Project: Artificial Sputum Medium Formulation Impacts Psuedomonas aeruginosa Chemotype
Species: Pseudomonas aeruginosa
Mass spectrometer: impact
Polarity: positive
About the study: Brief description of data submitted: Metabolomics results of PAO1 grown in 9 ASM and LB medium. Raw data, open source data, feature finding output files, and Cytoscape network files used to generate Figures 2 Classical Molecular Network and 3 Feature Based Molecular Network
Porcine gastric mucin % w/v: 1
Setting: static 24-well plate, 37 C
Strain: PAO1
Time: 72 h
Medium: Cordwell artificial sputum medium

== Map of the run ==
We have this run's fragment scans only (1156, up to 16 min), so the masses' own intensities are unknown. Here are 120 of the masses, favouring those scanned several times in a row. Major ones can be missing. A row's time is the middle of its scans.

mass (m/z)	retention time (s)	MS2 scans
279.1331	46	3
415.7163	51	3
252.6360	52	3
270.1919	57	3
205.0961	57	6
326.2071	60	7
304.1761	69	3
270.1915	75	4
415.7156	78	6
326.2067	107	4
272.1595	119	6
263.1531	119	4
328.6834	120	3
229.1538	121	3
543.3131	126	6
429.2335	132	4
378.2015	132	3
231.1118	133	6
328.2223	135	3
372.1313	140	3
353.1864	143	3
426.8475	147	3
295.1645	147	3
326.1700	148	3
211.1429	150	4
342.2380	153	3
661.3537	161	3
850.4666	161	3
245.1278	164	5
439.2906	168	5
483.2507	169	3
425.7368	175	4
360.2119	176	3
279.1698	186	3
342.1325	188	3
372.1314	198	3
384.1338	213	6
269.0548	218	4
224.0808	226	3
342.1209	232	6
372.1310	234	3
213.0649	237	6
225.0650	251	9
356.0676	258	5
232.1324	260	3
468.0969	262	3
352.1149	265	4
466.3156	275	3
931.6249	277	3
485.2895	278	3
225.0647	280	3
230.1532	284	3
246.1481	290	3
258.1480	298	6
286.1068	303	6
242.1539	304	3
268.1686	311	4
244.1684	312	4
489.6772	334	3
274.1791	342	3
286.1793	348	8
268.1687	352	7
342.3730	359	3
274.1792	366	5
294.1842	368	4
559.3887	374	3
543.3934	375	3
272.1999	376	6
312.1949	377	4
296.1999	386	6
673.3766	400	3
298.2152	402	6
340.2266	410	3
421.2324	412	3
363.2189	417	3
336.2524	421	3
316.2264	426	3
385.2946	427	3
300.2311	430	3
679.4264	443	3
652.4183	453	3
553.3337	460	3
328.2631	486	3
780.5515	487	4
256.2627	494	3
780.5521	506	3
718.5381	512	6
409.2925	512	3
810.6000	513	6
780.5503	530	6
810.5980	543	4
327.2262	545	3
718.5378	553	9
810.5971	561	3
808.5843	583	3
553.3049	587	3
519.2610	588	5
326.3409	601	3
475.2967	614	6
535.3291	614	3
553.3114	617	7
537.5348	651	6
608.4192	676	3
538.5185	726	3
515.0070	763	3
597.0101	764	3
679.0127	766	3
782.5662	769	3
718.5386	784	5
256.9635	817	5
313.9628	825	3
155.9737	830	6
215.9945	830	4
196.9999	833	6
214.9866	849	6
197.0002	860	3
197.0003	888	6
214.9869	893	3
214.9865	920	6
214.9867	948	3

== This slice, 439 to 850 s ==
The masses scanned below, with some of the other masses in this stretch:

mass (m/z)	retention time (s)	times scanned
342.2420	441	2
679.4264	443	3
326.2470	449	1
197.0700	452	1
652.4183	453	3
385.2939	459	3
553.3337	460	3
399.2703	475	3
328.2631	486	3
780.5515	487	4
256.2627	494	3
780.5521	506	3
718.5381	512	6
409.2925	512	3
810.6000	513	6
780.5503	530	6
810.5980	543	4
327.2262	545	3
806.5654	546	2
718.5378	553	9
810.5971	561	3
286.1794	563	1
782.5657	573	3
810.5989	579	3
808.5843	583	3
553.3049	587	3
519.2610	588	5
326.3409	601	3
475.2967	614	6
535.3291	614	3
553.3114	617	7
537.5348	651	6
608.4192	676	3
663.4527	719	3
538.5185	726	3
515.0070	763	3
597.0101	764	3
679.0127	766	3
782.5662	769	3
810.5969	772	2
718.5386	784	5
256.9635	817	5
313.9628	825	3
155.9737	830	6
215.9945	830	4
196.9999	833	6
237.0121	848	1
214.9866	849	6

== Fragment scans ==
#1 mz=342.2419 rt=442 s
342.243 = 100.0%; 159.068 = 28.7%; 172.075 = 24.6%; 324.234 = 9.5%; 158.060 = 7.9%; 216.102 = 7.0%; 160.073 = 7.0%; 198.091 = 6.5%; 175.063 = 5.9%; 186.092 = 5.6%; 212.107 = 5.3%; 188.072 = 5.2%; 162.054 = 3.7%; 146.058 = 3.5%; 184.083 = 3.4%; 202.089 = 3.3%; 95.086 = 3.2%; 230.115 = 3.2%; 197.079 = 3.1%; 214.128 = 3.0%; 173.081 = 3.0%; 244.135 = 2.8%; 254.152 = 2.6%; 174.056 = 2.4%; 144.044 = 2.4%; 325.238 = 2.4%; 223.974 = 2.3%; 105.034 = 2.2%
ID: Likely formula C22H31NO2 ([M+H]+, ion C22H32NO2+).
Peak assignments:
95.086 C7H11+
105.034 C7H5O+
144.044 C9H6NO+
146.058 C9H8NO+
158.060 C10H8NO+
159.068 C10H9NO+•
162.054 C9H8NO2+
172.075 C11H10NO+
175.063 C10H9NO2+•
186.092 C12H12NO+
198.091 C13H12NO+
212.107 C14H14NO+
216.102 C13H14NO2+
230.115 C14H16NO2+
254.152 C17H20NO+
342.243 precursor

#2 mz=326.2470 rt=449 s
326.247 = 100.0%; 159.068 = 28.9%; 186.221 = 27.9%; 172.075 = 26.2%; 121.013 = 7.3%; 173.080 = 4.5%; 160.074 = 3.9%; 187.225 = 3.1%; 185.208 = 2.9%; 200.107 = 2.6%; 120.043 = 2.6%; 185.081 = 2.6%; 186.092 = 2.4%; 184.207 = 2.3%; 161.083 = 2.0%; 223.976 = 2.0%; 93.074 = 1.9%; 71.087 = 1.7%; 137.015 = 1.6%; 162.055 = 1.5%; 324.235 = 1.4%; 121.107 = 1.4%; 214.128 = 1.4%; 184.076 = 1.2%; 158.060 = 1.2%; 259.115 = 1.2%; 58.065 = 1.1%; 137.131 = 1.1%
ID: Likely formula C22H31NO ([M+H]+, ion C22H32NO+). Likely class: Quinolines and derivatives.
Peak assignments:
120.043 C7H6NO+
158.060 C10H8NO+
159.068 C10H9NO+•
172.075 C11H10NO+
184.076 C12H10NO+
186.092 C12H12NO+
200.107 C13H14NO+
326.247 precursor

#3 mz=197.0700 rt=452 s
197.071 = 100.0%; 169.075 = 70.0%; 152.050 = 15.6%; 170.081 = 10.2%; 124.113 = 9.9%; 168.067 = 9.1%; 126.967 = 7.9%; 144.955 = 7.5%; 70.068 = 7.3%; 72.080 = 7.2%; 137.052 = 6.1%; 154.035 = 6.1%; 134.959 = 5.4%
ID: Ion formula C12H9N2O+; adduct and structure open.
Peak assignments:
168.067 C11H8N2+•
169.075 C11H9N2+
197.071 precursor
Possible structures for C12H8N2O [M+H]+ (probability):
2-Hydroxyphenanzine, Oc1ccc2nc3ccccc3nc2c1, p=14%
something else, p=86%

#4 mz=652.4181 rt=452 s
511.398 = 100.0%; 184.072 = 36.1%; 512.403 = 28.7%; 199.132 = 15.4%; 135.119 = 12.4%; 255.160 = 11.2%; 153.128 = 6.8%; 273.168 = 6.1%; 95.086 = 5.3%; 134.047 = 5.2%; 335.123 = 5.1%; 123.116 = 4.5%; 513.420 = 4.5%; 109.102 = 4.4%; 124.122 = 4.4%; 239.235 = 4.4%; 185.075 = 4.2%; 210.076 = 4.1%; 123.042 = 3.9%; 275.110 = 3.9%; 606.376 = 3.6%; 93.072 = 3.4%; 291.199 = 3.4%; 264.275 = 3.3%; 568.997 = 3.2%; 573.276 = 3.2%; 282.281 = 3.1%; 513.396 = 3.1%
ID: Ion formula C32H63NO10P+; adduct and structure open.
Peak assignments:
95.086 C7H11+
109.102 C8H13+
123.116 C9H15+
184.072 C5H15NO4P+
199.132 C11H19O3+
210.076 C10H12NO4+
239.235 C16H31O+
273.168 C14H25O5+
335.123 C14H24O7P+
511.398 C30H55O6+

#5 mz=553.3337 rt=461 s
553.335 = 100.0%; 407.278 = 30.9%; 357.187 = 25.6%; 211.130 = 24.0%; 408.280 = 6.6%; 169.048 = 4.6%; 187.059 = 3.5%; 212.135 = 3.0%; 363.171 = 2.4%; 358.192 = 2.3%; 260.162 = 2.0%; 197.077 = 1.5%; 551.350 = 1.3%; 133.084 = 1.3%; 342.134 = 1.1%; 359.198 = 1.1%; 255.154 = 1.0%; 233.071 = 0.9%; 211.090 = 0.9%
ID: Likely formula C28H50O9 ([M+Na]+, ion C28H50NaO9+). Likely class: Fatty Acyls.
Peak assignments:
133.084 C6H13O3+
169.048 C8H9O4+
187.059 C8H11O5+
197.077 C8H14NaO4+
553.335 precursor
Possible structures for C28H50O9 [M+Na]+ (probability):
CCCCCCC=CCC(CC(=O)OC(CCCCCCC)CC(=O)O)OC1OC(C)C(O)C(O)C1O, p=12%
CCCCCCCC=CC(CC(=O)O)OC(=O)CC(CCCCCCC)OC1OC(C)C(O)C(O)C1O (in silico), p=11%
something else, p=77%

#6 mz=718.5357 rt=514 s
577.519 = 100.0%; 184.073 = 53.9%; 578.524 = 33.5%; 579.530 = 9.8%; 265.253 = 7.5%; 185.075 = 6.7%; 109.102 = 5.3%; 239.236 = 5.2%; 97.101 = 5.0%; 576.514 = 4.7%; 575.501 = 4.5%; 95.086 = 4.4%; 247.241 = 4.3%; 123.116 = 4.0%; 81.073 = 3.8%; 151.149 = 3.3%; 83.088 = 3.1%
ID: Ion formula C39H77NO8P+; adduct and structure open. Likely class: Glycerophospholipids.
Peak assignments:
95.086 C7H11+
97.101 C7H13+
123.116 C9H15+
184.073 C5H15NO4P+
239.236 C16H31O+
247.241 C18H31+
265.253 C18H33O+
575.501 C37H67O4+
577.519 C37H69O4+

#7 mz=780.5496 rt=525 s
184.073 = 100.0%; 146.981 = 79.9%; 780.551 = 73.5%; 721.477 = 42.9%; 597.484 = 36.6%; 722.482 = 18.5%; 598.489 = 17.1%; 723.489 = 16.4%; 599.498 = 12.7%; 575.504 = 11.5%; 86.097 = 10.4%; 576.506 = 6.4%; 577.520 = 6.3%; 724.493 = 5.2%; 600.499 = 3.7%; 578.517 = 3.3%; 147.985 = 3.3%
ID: Ion formula C42H80NNaO8P+; adduct and structure open. Likely class: Glycerophospholipids.
Peak assignments:
86.097 C5H12N+
146.981 C2H5NaO4P+
721.477 C39H71NaO8P+
723.489 C39H73NaO8P+
780.551 precursor

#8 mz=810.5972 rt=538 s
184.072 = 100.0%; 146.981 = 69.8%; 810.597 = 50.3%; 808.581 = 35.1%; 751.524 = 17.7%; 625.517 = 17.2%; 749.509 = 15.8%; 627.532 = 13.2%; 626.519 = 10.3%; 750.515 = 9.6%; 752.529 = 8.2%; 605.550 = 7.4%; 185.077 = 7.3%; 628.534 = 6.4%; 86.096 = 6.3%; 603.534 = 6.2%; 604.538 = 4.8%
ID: Ion formula C44H86NNaO8P+; adduct and structure open.
Peak assignments:
86.096 C5H12N+
146.981 C2H5NaO4P+
751.524 C41H77NaO8P+
810.597 precursor

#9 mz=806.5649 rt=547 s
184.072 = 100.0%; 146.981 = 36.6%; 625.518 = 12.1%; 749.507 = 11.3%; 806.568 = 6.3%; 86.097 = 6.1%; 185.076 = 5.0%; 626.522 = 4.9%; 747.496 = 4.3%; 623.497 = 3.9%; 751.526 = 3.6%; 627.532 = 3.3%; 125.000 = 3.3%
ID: Likely formula C46H80NO8P ([M+H]+, ion C46H81NO8P+). Likely class: Glycerophospholipids.
Peak assignments:
86.097 C5H12N+
184.072 C5H15NO4P+
747.496 C43H72O8P+
749.507 C43H74O8P+
806.568 precursor

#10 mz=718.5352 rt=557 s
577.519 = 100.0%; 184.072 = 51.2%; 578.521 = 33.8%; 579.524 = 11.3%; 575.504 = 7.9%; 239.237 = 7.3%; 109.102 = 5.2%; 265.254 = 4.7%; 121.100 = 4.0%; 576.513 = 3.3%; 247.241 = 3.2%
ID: Ion formula C39H77NO8P+; adduct and structure open.
Peak assignments:
121.100 C9H13+
184.072 C5H15NO4P+
239.237 C16H31O+
575.504 C37H67O4+
577.519 C37H69O4+

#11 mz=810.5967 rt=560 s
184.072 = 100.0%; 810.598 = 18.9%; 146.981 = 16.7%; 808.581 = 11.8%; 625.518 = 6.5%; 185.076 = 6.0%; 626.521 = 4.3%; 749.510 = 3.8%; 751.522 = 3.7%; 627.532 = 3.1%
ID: Likely formula C46H84NO8P ([M+H]+, ion C46H85NO8P+). Likely class: Glycerophospholipids.
Peak assignments:
184.072 C5H15NO4P+
626.521 C37H73NO4P+
810.598 precursor

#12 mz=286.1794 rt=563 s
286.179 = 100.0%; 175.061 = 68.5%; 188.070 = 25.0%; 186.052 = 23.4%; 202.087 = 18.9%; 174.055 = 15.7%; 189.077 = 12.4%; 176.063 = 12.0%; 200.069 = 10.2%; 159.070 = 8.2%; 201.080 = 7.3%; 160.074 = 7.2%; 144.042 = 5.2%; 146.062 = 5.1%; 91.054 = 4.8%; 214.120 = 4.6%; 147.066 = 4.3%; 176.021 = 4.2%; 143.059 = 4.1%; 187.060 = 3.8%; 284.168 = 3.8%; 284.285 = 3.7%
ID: Likely formula C18H23NO2 ([M+H]+, ion C18H24NO2+).
Peak assignments:
91.054 C7H7+
160.074 C10H10NO+
174.055 C10H8NO2+
175.061 C10H9NO2+•
188.070 C11H10NO2+
189.077 C11H11NO2+•
200.069 C12H10NO2+
202.087 C12H12NO2+
286.179 precursor

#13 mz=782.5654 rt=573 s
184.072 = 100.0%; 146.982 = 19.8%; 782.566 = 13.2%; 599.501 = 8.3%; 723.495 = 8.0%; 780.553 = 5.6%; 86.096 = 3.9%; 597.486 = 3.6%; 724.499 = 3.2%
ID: Ion formula C42H82NNaO8P+; adduct and structure open.
Peak assignments:
146.982 C2H5NaO4P+
723.495 C39H73NaO8P+
782.566 precursor

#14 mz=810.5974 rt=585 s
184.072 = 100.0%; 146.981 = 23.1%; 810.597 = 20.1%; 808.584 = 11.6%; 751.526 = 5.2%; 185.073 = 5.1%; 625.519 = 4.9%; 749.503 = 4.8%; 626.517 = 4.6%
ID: Likely formula C46H84NO8P ([M+H]+, ion C46H85NO8P+).
Peak assignments:
184.072 C5H15NO4P+
751.526 C43H76O8P+
810.597 precursor

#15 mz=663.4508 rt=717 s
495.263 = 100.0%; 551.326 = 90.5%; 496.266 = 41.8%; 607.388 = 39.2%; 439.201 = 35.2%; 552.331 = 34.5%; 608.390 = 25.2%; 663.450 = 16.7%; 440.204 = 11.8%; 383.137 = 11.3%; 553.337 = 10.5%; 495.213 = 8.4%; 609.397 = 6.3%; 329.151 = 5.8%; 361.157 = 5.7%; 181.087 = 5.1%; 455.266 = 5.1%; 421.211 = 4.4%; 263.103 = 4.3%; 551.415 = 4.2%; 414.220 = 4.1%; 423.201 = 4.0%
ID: [M+H]+, C42H63O4P, CC(C)(C)c1ccc(OP(=O)(Oc2ccc(C(C)(C)C)cc2C(C)(C)C)Oc2ccc(C(C)(C)C)cc2C(C)(C)C)c(C(C)(C)C)c1, Tris(2,4-di-tert-butylphenyl)phosphate [level 2] Regioisomers cannot be ruled out by MS2.
Peak assignments:
383.137 C22H24O4P+
439.201 C26H32O4P+
495.263 C30H40O4P+
551.326 C34H48O4P+
607.388 C38H56O4P+
663.450 precursor

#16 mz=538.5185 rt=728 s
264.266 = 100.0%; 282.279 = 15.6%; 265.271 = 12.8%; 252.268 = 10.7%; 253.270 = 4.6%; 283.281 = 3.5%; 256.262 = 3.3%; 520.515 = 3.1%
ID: Level 3: Cer 18:1;O2/16:0 | C34H67NO3 | [M+H]+. Double-bond positions are not determined.
Peak assignments:
252.268 C17H34N+
264.266 C18H34N+
282.279 C18H36NO+

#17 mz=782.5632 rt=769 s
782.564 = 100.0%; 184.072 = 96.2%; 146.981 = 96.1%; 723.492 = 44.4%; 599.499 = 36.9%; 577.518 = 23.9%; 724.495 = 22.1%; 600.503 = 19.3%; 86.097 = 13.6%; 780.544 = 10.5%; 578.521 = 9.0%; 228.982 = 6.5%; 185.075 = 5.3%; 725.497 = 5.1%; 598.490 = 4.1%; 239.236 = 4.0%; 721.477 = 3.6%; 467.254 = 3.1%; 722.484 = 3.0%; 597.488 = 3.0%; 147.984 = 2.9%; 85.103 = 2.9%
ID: Ion formula C42H82NNaO8P+; adduct and structure open.
Peak assignments:
86.097 C5H12N+
146.981 C2H5NaO4P+
239.236 C16H31O+
600.503 C33H72NNaO4P+
723.492 C39H73NaO8P+
782.564 precursor

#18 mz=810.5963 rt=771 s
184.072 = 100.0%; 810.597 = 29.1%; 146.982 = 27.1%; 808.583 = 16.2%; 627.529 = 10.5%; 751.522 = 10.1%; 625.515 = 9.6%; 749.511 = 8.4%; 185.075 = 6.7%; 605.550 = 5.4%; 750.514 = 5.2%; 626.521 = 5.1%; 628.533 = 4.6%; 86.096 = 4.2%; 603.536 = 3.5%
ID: Ion formula C44H86NNaO8P+; adduct and structure open.
Peak assignments:
86.096 C5H12N+
146.982 C2H5NaO4P+
751.522 C41H77NaO8P+
810.597 precursor

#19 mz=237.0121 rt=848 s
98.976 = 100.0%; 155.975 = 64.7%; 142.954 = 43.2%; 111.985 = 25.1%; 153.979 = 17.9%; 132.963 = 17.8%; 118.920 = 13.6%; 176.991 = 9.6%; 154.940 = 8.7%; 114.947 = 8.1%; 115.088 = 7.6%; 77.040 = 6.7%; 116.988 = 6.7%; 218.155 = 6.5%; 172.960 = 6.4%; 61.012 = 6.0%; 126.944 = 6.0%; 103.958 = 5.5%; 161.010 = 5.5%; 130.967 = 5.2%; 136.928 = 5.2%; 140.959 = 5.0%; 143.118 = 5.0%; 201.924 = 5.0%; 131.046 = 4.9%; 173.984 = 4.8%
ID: Likely inorganic or metal-containing ion.

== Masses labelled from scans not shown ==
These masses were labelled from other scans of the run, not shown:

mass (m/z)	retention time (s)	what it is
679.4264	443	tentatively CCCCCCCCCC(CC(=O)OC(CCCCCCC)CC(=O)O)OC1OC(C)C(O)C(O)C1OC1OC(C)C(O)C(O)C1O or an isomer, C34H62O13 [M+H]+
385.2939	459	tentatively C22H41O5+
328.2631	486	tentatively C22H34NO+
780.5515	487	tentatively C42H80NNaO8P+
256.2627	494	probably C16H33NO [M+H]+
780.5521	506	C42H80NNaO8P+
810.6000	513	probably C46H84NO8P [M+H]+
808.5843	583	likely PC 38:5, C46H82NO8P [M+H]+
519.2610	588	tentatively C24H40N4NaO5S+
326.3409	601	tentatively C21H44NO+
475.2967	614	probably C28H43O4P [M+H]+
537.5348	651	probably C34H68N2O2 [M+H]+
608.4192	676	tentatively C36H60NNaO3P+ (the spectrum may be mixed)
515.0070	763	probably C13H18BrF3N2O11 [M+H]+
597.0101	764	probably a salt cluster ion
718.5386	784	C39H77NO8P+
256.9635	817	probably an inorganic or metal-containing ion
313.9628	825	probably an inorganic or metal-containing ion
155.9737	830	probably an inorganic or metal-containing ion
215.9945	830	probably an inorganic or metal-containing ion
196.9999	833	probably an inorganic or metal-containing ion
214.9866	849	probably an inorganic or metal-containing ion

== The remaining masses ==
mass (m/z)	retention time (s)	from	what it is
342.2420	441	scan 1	probably C22H31NO2 [M+H]+
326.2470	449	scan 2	probably C22H31NO [M+H]+
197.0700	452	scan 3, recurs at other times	C12H9N2O+ (perhaps background, or a peak's tail)
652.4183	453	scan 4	C32H63NO10P+
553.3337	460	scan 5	probably C28H50O9 [M+Na]+
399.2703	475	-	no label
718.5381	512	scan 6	C39H77NO8P+
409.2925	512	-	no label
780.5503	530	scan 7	C42H80NNaO8P+
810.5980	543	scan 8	C44H86NNaO8P+
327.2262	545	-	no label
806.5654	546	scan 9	probably C46H80NO8P [M+H]+
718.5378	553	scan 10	C39H77NO8P+
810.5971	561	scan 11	probably C46H84NO8P [M+H]+
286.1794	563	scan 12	probably C18H23NO2 [M+H]+
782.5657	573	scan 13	C42H82NNaO8P+
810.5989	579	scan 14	probably C46H84NO8P [M+H]+
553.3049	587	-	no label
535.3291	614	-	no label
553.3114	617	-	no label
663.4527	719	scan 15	putatively Tris(2,4-di-tert-butylphenyl)phosphate, C42H63O4P [M+H]+, usually a lab contaminant
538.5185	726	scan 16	Cer 18:1;O2/16:0, C34H67NO3 [M+H]+
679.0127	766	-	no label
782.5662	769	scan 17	C42H82NNaO8P+
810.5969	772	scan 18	C44H86NNaO8P+
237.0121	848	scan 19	probably an inorganic or metal-containing ion